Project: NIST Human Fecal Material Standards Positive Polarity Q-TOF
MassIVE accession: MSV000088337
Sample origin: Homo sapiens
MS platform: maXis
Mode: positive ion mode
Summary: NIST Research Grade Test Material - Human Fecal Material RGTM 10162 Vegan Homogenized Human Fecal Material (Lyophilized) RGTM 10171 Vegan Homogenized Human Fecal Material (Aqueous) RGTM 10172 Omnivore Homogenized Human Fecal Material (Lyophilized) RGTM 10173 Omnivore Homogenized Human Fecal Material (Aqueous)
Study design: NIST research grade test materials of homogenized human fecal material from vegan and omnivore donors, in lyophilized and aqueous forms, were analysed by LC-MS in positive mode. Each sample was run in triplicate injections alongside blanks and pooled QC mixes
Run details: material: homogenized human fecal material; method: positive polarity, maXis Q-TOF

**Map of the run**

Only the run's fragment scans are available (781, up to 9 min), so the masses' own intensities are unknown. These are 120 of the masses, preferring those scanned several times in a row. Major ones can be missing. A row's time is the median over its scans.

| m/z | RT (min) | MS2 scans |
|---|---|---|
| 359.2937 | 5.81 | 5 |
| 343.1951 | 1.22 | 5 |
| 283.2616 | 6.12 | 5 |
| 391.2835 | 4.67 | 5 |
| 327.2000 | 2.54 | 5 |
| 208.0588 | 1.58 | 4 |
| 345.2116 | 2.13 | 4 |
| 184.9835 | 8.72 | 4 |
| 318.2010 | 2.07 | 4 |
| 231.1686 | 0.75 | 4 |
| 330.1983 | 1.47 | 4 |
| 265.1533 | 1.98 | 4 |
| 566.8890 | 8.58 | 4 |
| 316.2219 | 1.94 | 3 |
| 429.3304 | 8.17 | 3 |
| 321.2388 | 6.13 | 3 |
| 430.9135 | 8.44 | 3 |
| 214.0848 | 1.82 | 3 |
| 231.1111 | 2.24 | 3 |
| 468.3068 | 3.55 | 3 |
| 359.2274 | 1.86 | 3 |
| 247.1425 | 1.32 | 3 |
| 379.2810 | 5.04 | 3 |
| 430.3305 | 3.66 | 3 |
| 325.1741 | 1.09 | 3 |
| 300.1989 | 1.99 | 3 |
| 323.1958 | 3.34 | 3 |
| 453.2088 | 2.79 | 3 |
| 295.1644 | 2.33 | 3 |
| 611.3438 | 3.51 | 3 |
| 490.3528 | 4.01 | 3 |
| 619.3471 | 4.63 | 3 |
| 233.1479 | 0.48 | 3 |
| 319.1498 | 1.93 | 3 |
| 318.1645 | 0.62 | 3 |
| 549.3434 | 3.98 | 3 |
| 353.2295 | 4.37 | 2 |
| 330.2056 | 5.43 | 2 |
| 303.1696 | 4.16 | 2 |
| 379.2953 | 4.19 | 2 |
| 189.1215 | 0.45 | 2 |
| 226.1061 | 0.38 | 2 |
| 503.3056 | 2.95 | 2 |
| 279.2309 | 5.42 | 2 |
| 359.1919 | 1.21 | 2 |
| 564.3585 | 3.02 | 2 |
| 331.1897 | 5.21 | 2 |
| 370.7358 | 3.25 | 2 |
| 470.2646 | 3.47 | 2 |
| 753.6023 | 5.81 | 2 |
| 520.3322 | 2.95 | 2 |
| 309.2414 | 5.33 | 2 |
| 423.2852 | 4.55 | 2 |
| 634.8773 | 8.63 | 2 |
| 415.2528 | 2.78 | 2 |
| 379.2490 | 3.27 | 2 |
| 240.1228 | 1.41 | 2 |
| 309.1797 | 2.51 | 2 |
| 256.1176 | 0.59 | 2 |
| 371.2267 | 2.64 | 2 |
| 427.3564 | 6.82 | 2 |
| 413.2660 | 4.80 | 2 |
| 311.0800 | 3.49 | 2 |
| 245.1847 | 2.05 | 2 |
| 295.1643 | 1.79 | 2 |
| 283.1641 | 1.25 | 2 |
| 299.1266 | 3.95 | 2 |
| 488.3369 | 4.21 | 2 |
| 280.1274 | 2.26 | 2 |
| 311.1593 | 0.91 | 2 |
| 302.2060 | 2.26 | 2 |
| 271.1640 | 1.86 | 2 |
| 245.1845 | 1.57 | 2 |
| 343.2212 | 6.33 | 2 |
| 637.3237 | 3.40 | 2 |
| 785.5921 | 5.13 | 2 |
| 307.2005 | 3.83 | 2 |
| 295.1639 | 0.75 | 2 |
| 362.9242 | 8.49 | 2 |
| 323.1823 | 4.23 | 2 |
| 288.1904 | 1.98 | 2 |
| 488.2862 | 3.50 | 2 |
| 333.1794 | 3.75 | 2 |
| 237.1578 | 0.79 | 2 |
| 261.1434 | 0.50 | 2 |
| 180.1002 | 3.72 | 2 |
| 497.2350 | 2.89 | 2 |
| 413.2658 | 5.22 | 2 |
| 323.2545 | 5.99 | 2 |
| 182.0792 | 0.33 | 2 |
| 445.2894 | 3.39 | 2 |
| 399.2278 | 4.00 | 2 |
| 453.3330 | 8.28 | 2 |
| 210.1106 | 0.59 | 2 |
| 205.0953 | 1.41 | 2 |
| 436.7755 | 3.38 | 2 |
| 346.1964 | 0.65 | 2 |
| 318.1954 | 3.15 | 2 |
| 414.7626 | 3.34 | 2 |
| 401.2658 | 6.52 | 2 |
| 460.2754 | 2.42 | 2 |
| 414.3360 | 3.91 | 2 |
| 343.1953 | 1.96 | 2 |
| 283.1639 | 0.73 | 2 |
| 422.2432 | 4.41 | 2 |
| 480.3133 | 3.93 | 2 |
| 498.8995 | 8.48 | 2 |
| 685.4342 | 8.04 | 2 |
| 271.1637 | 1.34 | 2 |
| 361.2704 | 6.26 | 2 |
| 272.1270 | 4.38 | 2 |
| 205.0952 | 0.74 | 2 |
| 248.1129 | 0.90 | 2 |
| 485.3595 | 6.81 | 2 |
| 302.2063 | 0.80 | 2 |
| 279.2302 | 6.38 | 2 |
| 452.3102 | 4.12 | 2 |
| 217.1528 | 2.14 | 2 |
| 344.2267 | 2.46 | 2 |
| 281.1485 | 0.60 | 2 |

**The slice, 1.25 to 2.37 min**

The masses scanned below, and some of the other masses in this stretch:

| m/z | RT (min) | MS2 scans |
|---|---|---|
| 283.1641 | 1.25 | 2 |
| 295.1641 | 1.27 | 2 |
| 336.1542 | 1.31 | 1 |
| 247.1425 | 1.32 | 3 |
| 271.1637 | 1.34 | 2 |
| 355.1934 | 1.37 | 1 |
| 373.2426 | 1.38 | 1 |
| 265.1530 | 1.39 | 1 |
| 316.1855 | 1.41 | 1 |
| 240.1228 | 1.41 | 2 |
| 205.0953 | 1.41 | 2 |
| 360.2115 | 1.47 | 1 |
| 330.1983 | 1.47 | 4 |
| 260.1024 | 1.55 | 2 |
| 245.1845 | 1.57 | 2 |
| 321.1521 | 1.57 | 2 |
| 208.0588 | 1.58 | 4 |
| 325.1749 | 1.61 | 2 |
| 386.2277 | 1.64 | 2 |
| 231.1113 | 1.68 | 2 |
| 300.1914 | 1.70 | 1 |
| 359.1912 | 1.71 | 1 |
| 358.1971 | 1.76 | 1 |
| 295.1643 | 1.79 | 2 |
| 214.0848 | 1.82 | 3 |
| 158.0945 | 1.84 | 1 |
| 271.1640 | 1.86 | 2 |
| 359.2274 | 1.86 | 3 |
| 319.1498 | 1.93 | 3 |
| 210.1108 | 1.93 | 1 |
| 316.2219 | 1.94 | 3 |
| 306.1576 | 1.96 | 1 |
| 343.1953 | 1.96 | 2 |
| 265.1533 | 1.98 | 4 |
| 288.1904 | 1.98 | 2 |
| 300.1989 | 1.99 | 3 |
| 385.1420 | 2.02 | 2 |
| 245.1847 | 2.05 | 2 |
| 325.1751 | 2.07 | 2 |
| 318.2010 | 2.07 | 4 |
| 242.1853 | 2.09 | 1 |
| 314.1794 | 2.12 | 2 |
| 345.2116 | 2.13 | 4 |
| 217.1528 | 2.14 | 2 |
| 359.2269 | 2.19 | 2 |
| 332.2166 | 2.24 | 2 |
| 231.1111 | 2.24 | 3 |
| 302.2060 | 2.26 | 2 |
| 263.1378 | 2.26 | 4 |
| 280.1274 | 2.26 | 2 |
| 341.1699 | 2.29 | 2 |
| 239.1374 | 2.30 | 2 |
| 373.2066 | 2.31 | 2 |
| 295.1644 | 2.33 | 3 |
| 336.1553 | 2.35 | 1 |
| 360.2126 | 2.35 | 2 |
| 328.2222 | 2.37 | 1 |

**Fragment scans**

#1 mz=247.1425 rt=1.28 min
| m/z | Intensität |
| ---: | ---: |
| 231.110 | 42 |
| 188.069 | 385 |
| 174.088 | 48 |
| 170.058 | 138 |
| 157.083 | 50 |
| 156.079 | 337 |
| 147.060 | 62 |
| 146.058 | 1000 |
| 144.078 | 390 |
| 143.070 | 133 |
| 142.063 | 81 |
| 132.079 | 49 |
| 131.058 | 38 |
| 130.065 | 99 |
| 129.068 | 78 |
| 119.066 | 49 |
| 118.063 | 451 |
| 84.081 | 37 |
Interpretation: Composition C14H19N2O2+; not identified further. Class: Carboxylic acids and derivatives.
Fragment ions:
  231.110 C13H15N2O2+
  188.069 C11H10NO2+
  174.088 C11H12NO+
  170.058 C11H8NO+
  156.079 C11H10N+
  146.058 C9H8NO+
  144.078 C10H10N+
  142.063 C10H8N+
  132.079 C9H10N+
  130.065 C9H8N+
  129.068 C10H9+
  118.063 C8H8N+

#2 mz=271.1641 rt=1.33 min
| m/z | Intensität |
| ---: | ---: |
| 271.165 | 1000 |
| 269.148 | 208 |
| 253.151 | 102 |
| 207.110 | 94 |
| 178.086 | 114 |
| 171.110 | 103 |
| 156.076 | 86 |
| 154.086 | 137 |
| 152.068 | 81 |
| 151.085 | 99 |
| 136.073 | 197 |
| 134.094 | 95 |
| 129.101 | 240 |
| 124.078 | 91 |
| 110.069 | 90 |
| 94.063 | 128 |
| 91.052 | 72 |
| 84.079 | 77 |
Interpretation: Neutral losses: H2O to 253.151. Ranked ion formulas (unconfirmed): C13H23N2O4+ 0.89. If right, neutral C13H22N2O4, [M+H]+. If C13H23N2O4+: assigned product ions: 253.151 C13H21N2O3+, 207.110 C11H15N2O2+, 178.086 C10H12NO2+, 171.110 C8H15N2O2+, 154.086 C8H12NO2+, 152.068 C8H10NO2+, 151.085 C8H11N2O+, 136.073 C8H10NO+, 134.094 C9H12N+, 129.101 C6H13N2O+, 94.063 C6H8N+, 91.052 C7H7+, 84.079 C5H10N+. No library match.

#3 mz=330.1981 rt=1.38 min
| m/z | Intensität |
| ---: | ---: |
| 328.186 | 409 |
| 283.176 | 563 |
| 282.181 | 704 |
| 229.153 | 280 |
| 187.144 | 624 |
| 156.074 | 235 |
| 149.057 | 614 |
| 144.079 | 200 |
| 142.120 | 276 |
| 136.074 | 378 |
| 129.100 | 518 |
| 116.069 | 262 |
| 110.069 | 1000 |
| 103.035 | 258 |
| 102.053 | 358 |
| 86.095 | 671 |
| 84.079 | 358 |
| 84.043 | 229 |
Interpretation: C15H28N3O5+; most likely C15H27N3O5 as [M+H]+. No structure assigned. A better scan would help confirm this.
Fragment ions:
  229.153 C11H21N2O3+
  187.144 C9H19N2O2+
  156.074 C6H10N3O2+
  149.057 C9H9O2+
  144.079 C10H10N+
  142.120 C8H16NO+
  136.074 C8H10NO+
  129.100 C6H13N2O+
  116.069 C5H10NO2+
  110.069 C5H8N3+
  102.053 C4H8NO2+
  86.095 C5H12N+
  84.079 C5H10N+
  84.043 C4H6NO+

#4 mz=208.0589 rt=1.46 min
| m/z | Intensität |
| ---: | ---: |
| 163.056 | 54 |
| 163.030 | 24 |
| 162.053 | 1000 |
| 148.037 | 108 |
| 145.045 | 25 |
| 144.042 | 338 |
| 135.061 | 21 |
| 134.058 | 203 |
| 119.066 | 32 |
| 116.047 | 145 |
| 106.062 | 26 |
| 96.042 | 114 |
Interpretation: C10H10NO4+; most likely C10H9NO4 as [M+H]+. No structure assigned.
Fragment ions:
  162.053 C9H8NO2+
  148.037 C8H6NO2+
  144.042 C9H6NO+
  134.058 C8H8NO+
  116.047 C8H6N+
  96.042 C5H6NO+
Chance of each structure for C10H9NO4 [M+H]+:
  0.14 2-(7-hydroxy-2-oxo-1,3-dihydroindol-3-yl)acetic acid, O=C(O)CC1C(=O)Nc2c(O)cccc21
  0.05 2-(6-hydroxy-2-oxo-1,3-dihydroindol-3-yl)acetic acid, O=C(O)CC1C(=O)Nc2cc(O)ccc21
  0.03 2-(5-hydroxy-2-oxo-1,3-dihydroindol-3-yl)acetic acid, O=C(O)CC1C(=O)Nc2ccc(O)cc21 (in silico)
  0.78 none of these

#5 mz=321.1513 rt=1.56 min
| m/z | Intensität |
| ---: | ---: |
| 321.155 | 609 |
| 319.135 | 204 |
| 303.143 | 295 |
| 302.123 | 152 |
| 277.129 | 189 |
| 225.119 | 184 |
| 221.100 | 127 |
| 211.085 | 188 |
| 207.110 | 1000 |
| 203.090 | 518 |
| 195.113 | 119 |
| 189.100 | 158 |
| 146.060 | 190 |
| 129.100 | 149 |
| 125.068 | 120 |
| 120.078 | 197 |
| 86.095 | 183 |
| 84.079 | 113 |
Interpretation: Low-mass fragments fit 86.095 C5H12N+, 84.079 C5H10N+. No confident formula. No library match.

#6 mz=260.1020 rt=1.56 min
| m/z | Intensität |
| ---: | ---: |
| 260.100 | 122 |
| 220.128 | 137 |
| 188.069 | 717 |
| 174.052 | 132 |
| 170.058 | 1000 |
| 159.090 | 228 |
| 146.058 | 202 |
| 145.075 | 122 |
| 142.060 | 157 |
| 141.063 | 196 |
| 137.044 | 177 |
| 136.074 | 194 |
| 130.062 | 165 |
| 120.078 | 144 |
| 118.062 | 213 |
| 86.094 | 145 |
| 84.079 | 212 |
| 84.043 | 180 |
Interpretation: Ion formula probably C13H14N3O3+.
Fragment ions:
  260.100 C13H14N3O3+ precursor
  188.069 C11H10NO2+
  174.052 C10H8NO2+
  170.058 C11H8NO+
  159.090 C10H11N2+
  146.058 C9H8NO+
  145.075 C9H9N2+
  142.060 C5H8N3O2+
  141.063 C6H9N2O2+
  136.074 C8H10NO+
  120.078 C8H10N+
  118.062 C8H8N+
  84.079 C5H10N+
  84.043 C4H6NO+

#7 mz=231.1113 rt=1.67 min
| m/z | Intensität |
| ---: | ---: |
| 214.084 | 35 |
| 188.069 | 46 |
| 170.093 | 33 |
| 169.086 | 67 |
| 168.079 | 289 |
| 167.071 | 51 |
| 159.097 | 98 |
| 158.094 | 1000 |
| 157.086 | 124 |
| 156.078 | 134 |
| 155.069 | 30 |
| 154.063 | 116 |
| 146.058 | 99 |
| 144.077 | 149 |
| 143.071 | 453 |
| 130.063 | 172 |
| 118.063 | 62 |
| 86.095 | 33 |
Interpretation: Neutral formula C13H14N2O2 ([M+H]+); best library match Tetrahydroharman-3-carboxylic acid, SMILES CC1NC(C(=O)O)Cc2c1[nH]c1ccccc21. Isomers are not excluded.
Fragment ions:
  214.084 C13H12NO2+
  188.069 C11H10NO2+
  170.093 C12H12N+
  168.079 C12H10N+
  158.094 C11H12N+
  156.078 C11H10N+
  154.063 C11H8N+
  146.058 C9H8NO+
  130.063 C9H8N+ indolylmethyl (quinolinium)
  118.063 C8H8N+

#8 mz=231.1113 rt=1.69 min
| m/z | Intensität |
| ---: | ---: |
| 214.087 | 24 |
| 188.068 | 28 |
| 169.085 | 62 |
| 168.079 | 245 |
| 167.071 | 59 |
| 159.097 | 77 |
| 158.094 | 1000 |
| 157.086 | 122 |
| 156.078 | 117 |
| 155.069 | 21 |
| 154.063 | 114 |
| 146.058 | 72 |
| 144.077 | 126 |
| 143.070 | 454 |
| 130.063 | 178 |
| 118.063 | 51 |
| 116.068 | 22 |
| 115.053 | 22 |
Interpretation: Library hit: Tetrahydroharman-3-carboxylic acid; C13H14N2O2; [M+H]+; CC1NC(C(=O)O)Cc2c1[nH]c1ccccc21.
Fragment ions:
  188.068 C11H10NO2+
  168.079 C12H10N+
  158.094 C11H12N+
  156.078 C11H10N+
  154.063 C11H8N+
  146.058 C9H8NO+
  130.063 C9H8N+ indolylmethyl (quinolinium)
  118.063 C8H8N+

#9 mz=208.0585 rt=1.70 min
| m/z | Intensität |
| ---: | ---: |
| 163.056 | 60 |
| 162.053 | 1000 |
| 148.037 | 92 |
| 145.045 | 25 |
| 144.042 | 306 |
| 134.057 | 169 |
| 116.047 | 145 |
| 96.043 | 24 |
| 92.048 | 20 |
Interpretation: C10H10NO4+; most likely C10H9NO4 as [M+H]+. No structure assigned.
Fragment ions:
  162.053 C9H8NO2+
  148.037 C8H6NO2+
  144.042 C9H6NO+
  134.057 C8H8NO+
  116.047 C8H6N+
Chance of each structure for C10H9NO4 [M+H]+:
  0.14 2-(7-hydroxy-2-oxo-1,3-dihydroindol-3-yl)acetic acid, O=C(O)CC1C(=O)Nc2c(O)cccc21
  0.05 2-(6-hydroxy-2-oxo-1,3-dihydroindol-3-yl)acetic acid, O=C(O)CC1C(=O)Nc2cc(O)ccc21
  0.03 2-(5-hydroxy-2-oxo-1,3-dihydroindol-3-yl)acetic acid, O=C(O)CC1C(=O)Nc2ccc(O)cc21 (in silico)
  0.78 none of these

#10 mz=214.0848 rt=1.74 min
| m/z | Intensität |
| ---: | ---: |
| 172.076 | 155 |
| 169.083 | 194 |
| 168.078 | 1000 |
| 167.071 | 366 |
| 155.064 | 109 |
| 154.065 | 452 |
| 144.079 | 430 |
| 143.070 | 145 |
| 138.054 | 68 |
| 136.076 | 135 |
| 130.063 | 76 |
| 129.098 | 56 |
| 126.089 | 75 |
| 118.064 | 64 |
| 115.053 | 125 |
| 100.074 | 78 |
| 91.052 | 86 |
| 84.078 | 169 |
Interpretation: C13H12NO2+; most likely C13H11NO2 as [M+H]+. No structure assigned.
Fragment ions:
  168.078 C12H10N+
  154.065 C11H8N+
  144.079 C10H10N+
  138.054 C7H8NO2+
  130.063 C9H8N+
  118.064 C8H8N+
  115.053 C9H7+
  91.052 C7H7+
Chance of each structure for C13H11NO2 [M+H]+:
  0.07 5-(1H-indol-3-yl)penta-2,4-dienoic acid, O=C(O)C=CC=Cc1c[nH]c2ccccc12
  0.05 2-(3H-pyrrolo[1,2-a]indol-3-yl)acetic acid, O=C(O)CC1C=Cn2c1cc1ccccc12
  0.88 none of these

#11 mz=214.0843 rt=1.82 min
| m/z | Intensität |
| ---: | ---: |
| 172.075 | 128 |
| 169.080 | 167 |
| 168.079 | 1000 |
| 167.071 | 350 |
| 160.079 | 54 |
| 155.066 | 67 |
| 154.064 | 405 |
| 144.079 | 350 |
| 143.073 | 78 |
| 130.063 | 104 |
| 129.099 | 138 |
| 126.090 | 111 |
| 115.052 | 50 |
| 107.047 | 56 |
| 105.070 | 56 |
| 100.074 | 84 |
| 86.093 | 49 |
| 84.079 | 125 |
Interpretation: C13H12NO2+; most likely C13H11NO2 as [M+H]+. No structure assigned.
Fragment ions:
  172.075 C11H10NO+
  168.079 C12H10N+
  154.064 C11H8N+
  144.079 C10H10N+
  130.063 C9H8N+
  115.052 C9H7+
  107.047 C7H7O+
  105.070 C8H9+
Chance of each structure for C13H11NO2 [M+H]+:
  0.07 5-(1H-indol-3-yl)penta-2,4-dienoic acid, O=C(O)C=CC=Cc1c[nH]c2ccccc12
  0.05 2-(3H-pyrrolo[1,2-a]indol-3-yl)acetic acid, O=C(O)CC1C=Cn2c1cc1ccccc12
  0.88 none of these

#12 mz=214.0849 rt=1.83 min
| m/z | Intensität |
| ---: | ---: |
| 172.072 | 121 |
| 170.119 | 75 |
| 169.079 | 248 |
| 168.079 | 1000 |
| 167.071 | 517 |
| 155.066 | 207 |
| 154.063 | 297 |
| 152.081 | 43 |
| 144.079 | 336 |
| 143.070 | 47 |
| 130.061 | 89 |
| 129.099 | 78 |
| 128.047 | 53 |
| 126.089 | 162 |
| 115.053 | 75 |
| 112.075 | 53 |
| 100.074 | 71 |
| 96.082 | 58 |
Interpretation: C13H12NO2+; most likely C13H11NO2 as [M+H]+. No structure assigned.
Fragment ions:
  172.072 C11H10NO+
  168.079 C12H10N+
  154.063 C11H8N+
  144.079 C10H10N+
  128.047 C9H6N+
  115.053 C9H7+
Chance of each structure for C13H11NO2 [M+H]+:
  0.07 5-(1H-indol-3-yl)penta-2,4-dienoic acid, O=C(O)C=CC=Cc1c[nH]c2ccccc12
  0.05 2-(3H-pyrrolo[1,2-a]indol-3-yl)acetic acid, O=C(O)CC1C=Cn2c1cc1ccccc12
  0.88 none of these

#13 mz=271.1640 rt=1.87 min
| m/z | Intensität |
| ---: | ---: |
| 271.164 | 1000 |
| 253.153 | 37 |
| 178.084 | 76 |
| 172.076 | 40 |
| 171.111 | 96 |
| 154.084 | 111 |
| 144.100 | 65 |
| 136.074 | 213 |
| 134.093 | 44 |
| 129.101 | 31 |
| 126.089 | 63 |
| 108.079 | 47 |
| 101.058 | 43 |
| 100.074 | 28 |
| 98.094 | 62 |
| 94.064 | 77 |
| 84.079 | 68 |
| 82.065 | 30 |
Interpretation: C13H23N2O4+; most likely C13H22N2O4 as [M+H]+. No structure assigned.
Fragment ions:
  271.164 C13H23N2O4+ precursor
  253.153 C13H21N2O3+
  178.084 C10H12NO2+
  171.111 C8H15N2O2+
  154.084 C8H12NO2+
  144.100 C7H14NO2+
  136.074 C8H10NO+
  134.093 C9H12N+
  129.101 C6H13N2O+
  126.089 C7H12NO+
  108.079 C7H10N+
  101.058 C5H9O2+
  100.074 C5H10NO+
  98.094 C6H12N+
  94.064 C6H8N+
  84.079 C5H10N+
  82.065 C5H8N+
Chance of each structure for C13H22N2O4 [M+H]+:
  0.10 O=C(O)CCCCN=CCC=NCCCCC(=O)O (in silico)
  0.90 none of these

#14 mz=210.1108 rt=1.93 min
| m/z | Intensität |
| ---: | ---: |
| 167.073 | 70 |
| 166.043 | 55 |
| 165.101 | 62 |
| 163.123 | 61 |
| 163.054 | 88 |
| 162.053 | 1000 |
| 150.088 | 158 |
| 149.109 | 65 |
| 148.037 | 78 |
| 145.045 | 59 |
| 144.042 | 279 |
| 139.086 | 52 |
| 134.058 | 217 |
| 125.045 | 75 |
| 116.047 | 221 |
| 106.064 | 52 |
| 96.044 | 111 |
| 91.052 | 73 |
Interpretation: Composition C11H16NO3+; not identified further.
Fragment ions:
  162.053 C9H8NO2+
  148.037 C8H6NO2+
  144.042 C9H6NO+
  134.058 C8H8NO+
  116.047 C8H6N+
  106.064 C7H8N+
  96.044 C5H6NO+
  91.052 C7H7+

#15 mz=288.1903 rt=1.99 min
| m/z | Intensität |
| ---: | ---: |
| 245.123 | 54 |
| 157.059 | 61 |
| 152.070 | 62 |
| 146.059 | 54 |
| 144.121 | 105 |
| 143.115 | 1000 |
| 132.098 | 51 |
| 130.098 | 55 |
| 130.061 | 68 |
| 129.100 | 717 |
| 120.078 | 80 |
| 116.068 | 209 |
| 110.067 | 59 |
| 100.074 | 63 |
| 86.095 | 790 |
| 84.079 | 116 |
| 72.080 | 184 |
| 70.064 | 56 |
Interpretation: C13H26N3O4+; most likely C13H25N3O4 as [M+H]+. No structure assigned.
Fragment ions:
  157.059 C6H9N2O3+
  152.070 C8H10NO2+
  146.059 C9H8NO+
  143.115 C7H15N2O+
  129.100 C6H13N2O+
  116.068 C5H10NO2+
  100.074 C5H10NO+
  86.095 C5H12N+
  84.079 C5H10N+
  72.080 C4H10N+
  70.064 C4H8N+
Chance of each structure for C13H25N3O4 [M+H]+:
  0.08 Gly-Ile-Val, CCC(C)C(NC(=O)CN)C(=O)NC(C(=O)O)C(C)C
  0.05 Gly-Leu-Val, CC(C)CC(NC(=O)CN)C(=O)NC(C(=O)O)C(C)C
  0.04 Leu-Gly-Val, CC(C)CC(N)C(=O)NCC(=O)NC(C(=O)O)C(C)C
  0.83 none of these

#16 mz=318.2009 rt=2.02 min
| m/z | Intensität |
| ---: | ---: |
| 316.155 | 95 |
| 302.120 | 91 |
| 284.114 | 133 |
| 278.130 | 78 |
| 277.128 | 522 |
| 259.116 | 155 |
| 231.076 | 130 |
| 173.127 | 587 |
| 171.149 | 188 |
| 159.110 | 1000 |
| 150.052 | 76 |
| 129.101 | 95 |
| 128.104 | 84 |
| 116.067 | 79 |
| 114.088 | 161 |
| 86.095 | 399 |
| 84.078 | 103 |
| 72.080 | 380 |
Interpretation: C14H28N3O5+; most likely C14H27N3O5 as [M+H]+. No structure assigned. Class: Carboxylic acids and derivatives.
Fragment ions:
  173.127 C8H17N2O2+
  171.149 C9H19N2O+
  159.110 C7H15N2O2+
  150.052 C8H8NO2+
  129.101 C6H13N2O+
  128.104 C7H14NO+
  86.095 C5H12N+
  84.078 C5H10N+
  72.080 C4H10N+
Chance of each structure for C14H27N3O5 [M+H]+:
  0.08 Ser-Val-Leu, CC(C)CC(NC(=O)C(NC(=O)C(N)CO)C(C)C)C(=O)O
  0.05 Ser-Val-Ile, CCC(C)C(NC(=O)C(NC(=O)C(N)CO)C(C)C)C(=O)O
  0.03 Ser-Leu-Val, CC(C)CC(NC(=O)C(N)CO)C(=O)NC(C(=O)O)C(C)C
  0.84 none of these

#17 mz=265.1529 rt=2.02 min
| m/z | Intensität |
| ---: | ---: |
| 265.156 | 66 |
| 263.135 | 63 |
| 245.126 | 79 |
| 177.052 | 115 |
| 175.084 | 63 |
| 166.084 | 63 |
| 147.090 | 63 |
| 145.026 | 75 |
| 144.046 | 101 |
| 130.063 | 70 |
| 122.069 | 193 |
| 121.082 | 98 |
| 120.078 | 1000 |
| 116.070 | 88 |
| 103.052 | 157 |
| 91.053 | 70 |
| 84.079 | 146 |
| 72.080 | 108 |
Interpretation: C14H21N2O3+; most likely C14H20N2O3 as [M+H]+. No structure assigned. Class: Carboxylic acids and derivatives.
Fragment ions:
  177.052 C10H9O3+
  175.084 C10H11N2O+
  166.084 C9H12NO2+
  147.090 C9H11N2+
  145.026 C9H5O2+
  130.063 C9H8N+
  120.078 C8H10N+
  116.070 C5H10NO2+
  103.052 C8H7+
  91.053 C7H7+
  84.079 C5H10N+
  72.080 C4H10N+
Chance of each structure for C14H20N2O3 [M+H]+:
  0.17 Phenylalanylvaline, CC(C)C(NC(=O)C(N)Cc1ccccc1)C(=O)O
  0.04 Valylphenylalanine, CC(C)C(N)C(=O)NC(Cc1ccccc1)C(=O)O
  0.79 none of these

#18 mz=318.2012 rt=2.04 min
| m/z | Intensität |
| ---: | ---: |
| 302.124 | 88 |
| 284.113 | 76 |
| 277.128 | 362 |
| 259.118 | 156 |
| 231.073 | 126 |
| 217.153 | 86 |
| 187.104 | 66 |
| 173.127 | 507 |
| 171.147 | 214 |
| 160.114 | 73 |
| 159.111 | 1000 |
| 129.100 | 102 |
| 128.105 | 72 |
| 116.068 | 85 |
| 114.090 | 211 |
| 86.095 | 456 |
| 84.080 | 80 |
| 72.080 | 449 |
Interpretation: C14H28N3O5+; most likely C14H27N3O5 as [M+H]+. No structure assigned.
Fragment ions:
  217.153 C10H21N2O3+
  187.104 C8H15N2O3+
  173.127 C8H17N2O2+
  171.147 C9H19N2O+
  159.111 C7H15N2O2+
  129.100 C6H13N2O+
  128.105 C7H14NO+
  116.068 C5H10NO2+
  114.090 C6H12NO+
  86.095 C5H12N+
  84.080 C5H10N+
  72.080 C4H10N+
Chance of each structure for C14H27N3O5 [M+H]+:
  0.08 Ser-Val-Leu, CC(C)CC(NC(=O)C(NC(=O)C(N)CO)C(C)C)C(=O)O
  0.05 Ser-Val-Ile, CCC(C)C(NC(=O)C(NC(=O)C(N)CO)C(C)C)C(=O)O
  0.03 Ser-Leu-Val, CC(C)CC(NC(=O)C(N)CO)C(=O)NC(C(=O)O)C(C)C
  0.84 none of these

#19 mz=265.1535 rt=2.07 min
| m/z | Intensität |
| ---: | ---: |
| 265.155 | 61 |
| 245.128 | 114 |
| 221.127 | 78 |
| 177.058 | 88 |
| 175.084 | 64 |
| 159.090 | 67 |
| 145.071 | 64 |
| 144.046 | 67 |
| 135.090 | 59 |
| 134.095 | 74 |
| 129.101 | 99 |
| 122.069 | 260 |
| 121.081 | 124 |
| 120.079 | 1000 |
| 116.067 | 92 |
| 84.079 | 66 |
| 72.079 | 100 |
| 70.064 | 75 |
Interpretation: C14H21N2O3+; most likely C14H20N2O3 as [M+H]+. No structure assigned.
Fragment ions:
  265.155 C14H21N2O3+ precursor
  221.127 C12H17N2O2+
  175.084 C10H11N2O+
  159.090 C10H11N2+
  135.090 C8H11N2+
  134.095 C9H12N+
  129.101 C6H13N2O+
  120.079 C8H10N+
  84.079 C5H10N+
  72.079 C4H10N+
  70.064 C4H8N+
Chance of each structure for C14H20N2O3 [M+H]+:
  0.17 Phenylalanylvaline, CC(C)C(NC(=O)C(N)Cc1ccccc1)C(=O)O
  0.04 Valylphenylalanine, CC(C)C(N)C(=O)NC(Cc1ccccc1)C(=O)O
  0.79 none of these

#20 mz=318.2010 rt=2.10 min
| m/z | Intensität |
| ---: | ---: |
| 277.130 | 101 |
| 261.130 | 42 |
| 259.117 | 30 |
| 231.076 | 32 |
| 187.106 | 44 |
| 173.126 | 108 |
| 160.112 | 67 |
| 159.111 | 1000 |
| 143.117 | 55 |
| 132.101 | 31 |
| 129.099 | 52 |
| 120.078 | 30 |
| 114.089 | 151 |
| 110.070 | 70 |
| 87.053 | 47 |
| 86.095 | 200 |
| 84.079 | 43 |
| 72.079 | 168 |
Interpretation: C14H28N3O5+; most likely C14H27N3O5 as [M+H]+. No structure assigned.
Fragment ions:
  187.106 C8H15N2O3+
  173.126 C8H17N2O2+
  159.111 C7H15N2O2+
  143.117 C7H15N2O+
  114.089 C6H12NO+
  110.070 C5H8N3+
  87.053 C3H7N2O+
  86.095 C5H12N+
  84.079 C5H10N+
  72.079 C4H10N+
Chance of each structure for C14H27N3O5 [M+H]+:
  0.14 Ser-Val-Leu, CC(C)CC(NC(=O)C(NC(=O)C(N)CO)C(C)C)C(=O)O
  0.07 Ser-Val-Ile, CCC(C)C(NC(=O)C(NC(=O)C(N)CO)C(C)C)C(=O)O
  0.79 none of these

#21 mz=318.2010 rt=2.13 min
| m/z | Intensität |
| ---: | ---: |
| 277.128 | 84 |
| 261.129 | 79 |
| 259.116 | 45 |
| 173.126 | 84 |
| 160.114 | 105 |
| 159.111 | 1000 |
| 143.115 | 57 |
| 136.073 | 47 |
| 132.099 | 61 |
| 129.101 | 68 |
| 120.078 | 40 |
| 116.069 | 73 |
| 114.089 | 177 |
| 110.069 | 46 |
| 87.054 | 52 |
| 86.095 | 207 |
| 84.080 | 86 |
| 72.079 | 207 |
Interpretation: C14H28N3O5+; most likely C14H27N3O5 as [M+H]+. No structure assigned. Class: Carboxylic acids and derivatives.
Fragment ions:
  173.126 C8H17N2O2+
  159.111 C7H15N2O2+
  143.115 C7H15N2O+
  132.099 C6H14NO2+
  129.101 C6H13N2O+
  116.069 C5H10NO2+
  114.089 C6H12NO+
  110.069 C5H8N3+
  87.054 C3H7N2O+
  86.095 C5H12N+
  84.080 C5H10N+
  72.079 C4H10N+
Chance of each structure for C14H27N3O5 [M+H]+:
  0.08 Ser-Val-Leu, CC(C)CC(NC(=O)C(NC(=O)C(N)CO)C(C)C)C(=O)O
  0.05 Ser-Val-Ile, CCC(C)C(NC(=O)C(NC(=O)C(N)CO)C(C)C)C(=O)O
  0.03 Ser-Leu-Val, CC(C)CC(NC(=O)C(N)CO)C(=O)NC(C(=O)O)C(C)C
  0.84 none of these

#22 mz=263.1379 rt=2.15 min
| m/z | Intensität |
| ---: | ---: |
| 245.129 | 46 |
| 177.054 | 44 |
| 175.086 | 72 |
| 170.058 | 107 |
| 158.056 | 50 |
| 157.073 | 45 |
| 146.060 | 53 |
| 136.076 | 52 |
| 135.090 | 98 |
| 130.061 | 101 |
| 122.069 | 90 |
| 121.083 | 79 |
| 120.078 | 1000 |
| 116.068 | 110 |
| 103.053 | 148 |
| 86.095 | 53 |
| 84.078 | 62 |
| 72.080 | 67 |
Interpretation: Ion formula probably C14H19N2O3+.
Fragment ions:
  177.054 C10H9O3+
  175.086 C10H11N2O+
  170.058 C11H8NO+
  157.073 C10H9N2+
  146.060 C9H8NO+
  136.076 C8H10NO+
  135.090 C8H11N2+
  120.078 C8H10N+
  116.068 C5H10NO2+
  103.053 C8H7+
  86.095 C5H12N+
  84.078 C5H10N+
  72.080 C4H10N+

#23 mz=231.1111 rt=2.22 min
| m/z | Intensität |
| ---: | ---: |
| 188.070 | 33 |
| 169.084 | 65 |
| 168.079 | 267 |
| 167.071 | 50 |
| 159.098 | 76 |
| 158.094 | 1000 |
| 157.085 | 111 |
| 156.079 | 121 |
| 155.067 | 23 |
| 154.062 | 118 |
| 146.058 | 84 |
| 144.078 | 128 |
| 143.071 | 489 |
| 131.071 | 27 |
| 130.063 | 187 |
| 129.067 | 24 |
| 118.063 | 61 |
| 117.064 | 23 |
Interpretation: C13H14N2O2, seen as [M+H]+. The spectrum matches Tetrahydroharman-3-carboxylic acid, CC1NC(C(=O)O)Cc2c1[nH]c1ccccc21 (MSI level 2).
Fragment ions:
  188.070 C11H10NO2+
  168.079 C12H10N+
  158.094 C11H12N+
  156.079 C11H10N+
  154.062 C11H8N+
  146.058 C9H8NO+
  144.078 C10H10N+
  130.063 C9H8N+ indolylmethyl (quinolinium)
  118.063 C8H8N+
  117.064 C4H9N2O2+

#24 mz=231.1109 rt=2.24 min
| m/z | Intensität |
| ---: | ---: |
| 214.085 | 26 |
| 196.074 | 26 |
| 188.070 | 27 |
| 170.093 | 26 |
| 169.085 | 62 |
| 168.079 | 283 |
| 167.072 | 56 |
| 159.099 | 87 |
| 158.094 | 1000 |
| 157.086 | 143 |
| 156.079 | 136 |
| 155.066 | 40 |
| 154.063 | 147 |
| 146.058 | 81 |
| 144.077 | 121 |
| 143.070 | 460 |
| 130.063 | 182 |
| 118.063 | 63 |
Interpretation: Tetrahydroharman-3-carboxylic acid, C13H14N2O2, [M+H]+, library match (level 2). SMILES c1ccc2c3c([nH]c2c1)C(C)NC(C(=O)O)C3 Stereochemistry is not determined.
Fragment ions:
  214.085 C13H12NO2+
  196.074 C13H10NO+
  188.070 C11H10NO2+
  170.093 C12H12N+
  168.079 C12H10N+
  158.094 C11H12N+
  156.079 C11H10N+
  154.063 C11H8N+
  146.058 C9H8NO+
  130.063 C9H8N+ indolylmethyl (quinolinium)
  118.063 C8H8N+

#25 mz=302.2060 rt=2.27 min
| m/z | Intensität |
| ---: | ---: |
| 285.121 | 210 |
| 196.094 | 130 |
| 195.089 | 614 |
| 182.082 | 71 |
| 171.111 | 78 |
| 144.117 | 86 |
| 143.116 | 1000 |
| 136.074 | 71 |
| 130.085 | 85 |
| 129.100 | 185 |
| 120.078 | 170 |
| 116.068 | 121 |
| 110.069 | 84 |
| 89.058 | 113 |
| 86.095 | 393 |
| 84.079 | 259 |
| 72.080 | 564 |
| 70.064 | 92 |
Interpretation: C14H28N3O4+; most likely C14H27N3O4 as [M+H]+. No structure assigned.
Fragment ions:
  171.111 C8H15N2O2+
  143.116 C7H15N2O+
  136.074 C8H10NO+
  130.085 C6H12NO2+
  129.100 C6H13N2O+
  120.078 C8H10N+
  110.069 C5H8N3+
  86.095 C5H12N+
  84.079 C5H10N+
  72.080 C4H10N+
  70.064 C4H8N+
Chance of each structure for C14H27N3O4 [M+H]+:
  0.18 Ala-Val-Leu, CC(C)CC(NC(=O)C(NC(=O)C(C)N)C(C)C)C(=O)O
  0.11 Ala-Val-Ile, CCC(C)C(NC(=O)C(NC(=O)C(C)N)C(C)C)C(=O)O
  0.71 none of these

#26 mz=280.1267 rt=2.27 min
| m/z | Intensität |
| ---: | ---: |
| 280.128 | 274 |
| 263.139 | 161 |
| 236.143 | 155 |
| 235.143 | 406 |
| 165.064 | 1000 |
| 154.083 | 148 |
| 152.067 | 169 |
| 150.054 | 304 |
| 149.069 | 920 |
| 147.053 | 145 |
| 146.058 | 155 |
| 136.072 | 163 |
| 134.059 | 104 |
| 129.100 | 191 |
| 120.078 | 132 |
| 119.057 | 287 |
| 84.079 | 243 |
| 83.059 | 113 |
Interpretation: Ion formula probably C13H18N3O4+. A better scan would help confirm this.
Fragment ions:
  280.128 C13H18N3O4+ precursor
  165.064 C8H9N2O2+
  154.083 C8H12NO2+
  150.054 C8H8NO2+
  149.069 C8H9N2O+
  147.053 C8H7N2O+
  146.058 C9H8NO+
  134.059 C8H8NO+
  129.100 C6H13N2O+
  120.078 C8H10N+
  84.079 C5H10N+
  83.059 C4H7N2+

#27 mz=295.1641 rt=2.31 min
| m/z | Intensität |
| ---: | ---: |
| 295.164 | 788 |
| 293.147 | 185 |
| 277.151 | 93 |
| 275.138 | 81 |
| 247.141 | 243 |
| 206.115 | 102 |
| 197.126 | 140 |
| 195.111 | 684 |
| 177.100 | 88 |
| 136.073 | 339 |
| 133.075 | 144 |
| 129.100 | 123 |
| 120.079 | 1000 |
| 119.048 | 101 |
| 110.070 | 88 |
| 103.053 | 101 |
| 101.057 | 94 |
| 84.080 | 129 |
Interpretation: Composition C15H23N2O4+; not identified further.
Fragment ions:
  295.164 C15H23N2O4+ precursor
  277.151 C15H21N2O3+
  247.141 C14H19N2O2+
  206.115 C12H16NO2+
  197.126 C10H17N2O2+
  195.111 C10H15N2O2+
  177.100 C10H13N2O+
  136.073 C8H10NO+
  133.075 C8H9N2+
  129.100 C6H13N2O+
  120.079 C8H10N+
  119.048 C8H7O+
  103.053 C8H7+
  101.057 C5H9O2+
  84.080 C5H10N+

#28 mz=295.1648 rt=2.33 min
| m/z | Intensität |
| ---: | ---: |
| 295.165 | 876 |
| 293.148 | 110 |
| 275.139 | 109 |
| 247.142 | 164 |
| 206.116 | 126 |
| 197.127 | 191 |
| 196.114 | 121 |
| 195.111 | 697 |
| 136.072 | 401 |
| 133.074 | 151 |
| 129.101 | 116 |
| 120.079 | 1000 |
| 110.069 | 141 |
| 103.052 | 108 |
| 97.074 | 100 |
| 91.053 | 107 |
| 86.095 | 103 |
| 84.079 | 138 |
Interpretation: Composition C15H23N2O4+; not identified further.
Fragment ions:
  295.165 C15H23N2O4+ precursor
  247.142 C14H19N2O2+
  206.116 C12H16NO2+
  197.127 C10H17N2O2+
  195.111 C10H15N2O2+
  133.074 C8H9N2+
  129.101 C6H13N2O+
  120.079 C8H10N+
  103.052 C8H7+
  97.074 C5H9N2+
  91.053 C7H7+
  86.095 C5H12N+
  84.079 C5H10N+

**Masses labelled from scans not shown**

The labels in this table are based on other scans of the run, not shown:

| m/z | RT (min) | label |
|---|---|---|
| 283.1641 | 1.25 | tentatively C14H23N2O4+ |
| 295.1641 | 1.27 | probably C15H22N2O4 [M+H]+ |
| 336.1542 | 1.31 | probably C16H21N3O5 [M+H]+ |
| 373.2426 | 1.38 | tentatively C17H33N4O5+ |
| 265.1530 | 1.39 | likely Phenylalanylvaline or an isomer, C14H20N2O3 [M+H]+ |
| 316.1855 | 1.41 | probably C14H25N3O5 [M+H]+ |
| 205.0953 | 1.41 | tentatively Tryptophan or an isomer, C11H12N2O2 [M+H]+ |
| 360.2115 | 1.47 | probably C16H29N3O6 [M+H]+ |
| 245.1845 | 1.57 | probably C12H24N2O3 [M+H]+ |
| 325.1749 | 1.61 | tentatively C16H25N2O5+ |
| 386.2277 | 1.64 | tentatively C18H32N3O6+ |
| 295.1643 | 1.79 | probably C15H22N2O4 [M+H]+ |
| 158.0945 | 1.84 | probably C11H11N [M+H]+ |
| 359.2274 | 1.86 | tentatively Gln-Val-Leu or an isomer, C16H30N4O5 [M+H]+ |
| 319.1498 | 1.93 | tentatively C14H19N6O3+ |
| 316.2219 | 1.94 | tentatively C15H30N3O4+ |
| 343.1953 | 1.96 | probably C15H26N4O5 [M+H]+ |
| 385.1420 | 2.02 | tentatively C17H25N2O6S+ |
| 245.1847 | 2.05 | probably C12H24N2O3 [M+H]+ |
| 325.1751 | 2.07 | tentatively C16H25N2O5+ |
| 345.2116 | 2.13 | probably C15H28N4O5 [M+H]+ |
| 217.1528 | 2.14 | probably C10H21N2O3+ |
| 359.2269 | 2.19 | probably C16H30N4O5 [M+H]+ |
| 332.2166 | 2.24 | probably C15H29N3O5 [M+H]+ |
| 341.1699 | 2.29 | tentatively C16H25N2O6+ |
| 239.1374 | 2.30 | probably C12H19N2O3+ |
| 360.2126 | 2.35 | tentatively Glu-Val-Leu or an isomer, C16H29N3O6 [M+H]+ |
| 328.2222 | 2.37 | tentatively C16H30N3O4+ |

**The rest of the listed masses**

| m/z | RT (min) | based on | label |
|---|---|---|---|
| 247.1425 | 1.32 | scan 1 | C14H19N2O2+ |
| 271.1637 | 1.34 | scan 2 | unlabelled |
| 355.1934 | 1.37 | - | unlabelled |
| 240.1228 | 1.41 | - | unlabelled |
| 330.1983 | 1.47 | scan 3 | probably C15H27N3O5 [M+H]+ |
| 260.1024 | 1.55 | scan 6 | tentatively C13H14N3O3+ |
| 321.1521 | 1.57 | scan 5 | unlabelled |
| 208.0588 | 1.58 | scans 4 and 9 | probably C10H9NO4 [M+H]+ |
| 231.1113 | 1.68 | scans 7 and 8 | putatively Tetrahydroharman-3-carboxylic acid, C13H14N2O2 [M+H]+ |
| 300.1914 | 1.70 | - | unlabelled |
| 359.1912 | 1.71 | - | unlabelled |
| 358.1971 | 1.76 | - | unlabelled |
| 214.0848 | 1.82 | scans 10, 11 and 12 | probably C13H11NO2 [M+H]+ |
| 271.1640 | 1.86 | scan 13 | probably C13H22N2O4 [M+H]+ |
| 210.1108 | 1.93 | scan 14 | C11H16NO3+ |
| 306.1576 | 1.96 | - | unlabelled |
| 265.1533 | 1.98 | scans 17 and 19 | probably C14H20N2O3 [M+H]+ |
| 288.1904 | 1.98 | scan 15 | probably C13H25N3O4 [M+H]+ |
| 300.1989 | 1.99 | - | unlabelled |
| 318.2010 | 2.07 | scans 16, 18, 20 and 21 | probably C14H27N3O5 [M+H]+ |
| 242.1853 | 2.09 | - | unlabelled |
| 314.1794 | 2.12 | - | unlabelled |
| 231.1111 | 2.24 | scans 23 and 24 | putatively Tetrahydroharman-3-carboxylic acid, C13H14N2O2 [M+H]+ |
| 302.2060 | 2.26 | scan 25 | probably C14H27N3O4 [M+H]+ |
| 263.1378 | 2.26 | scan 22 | tentatively C14H19N2O3+ |
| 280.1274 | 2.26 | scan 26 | tentatively C13H18N3O4+ |
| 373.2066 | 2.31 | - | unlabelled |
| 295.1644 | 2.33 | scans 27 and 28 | C15H23N2O4+ |
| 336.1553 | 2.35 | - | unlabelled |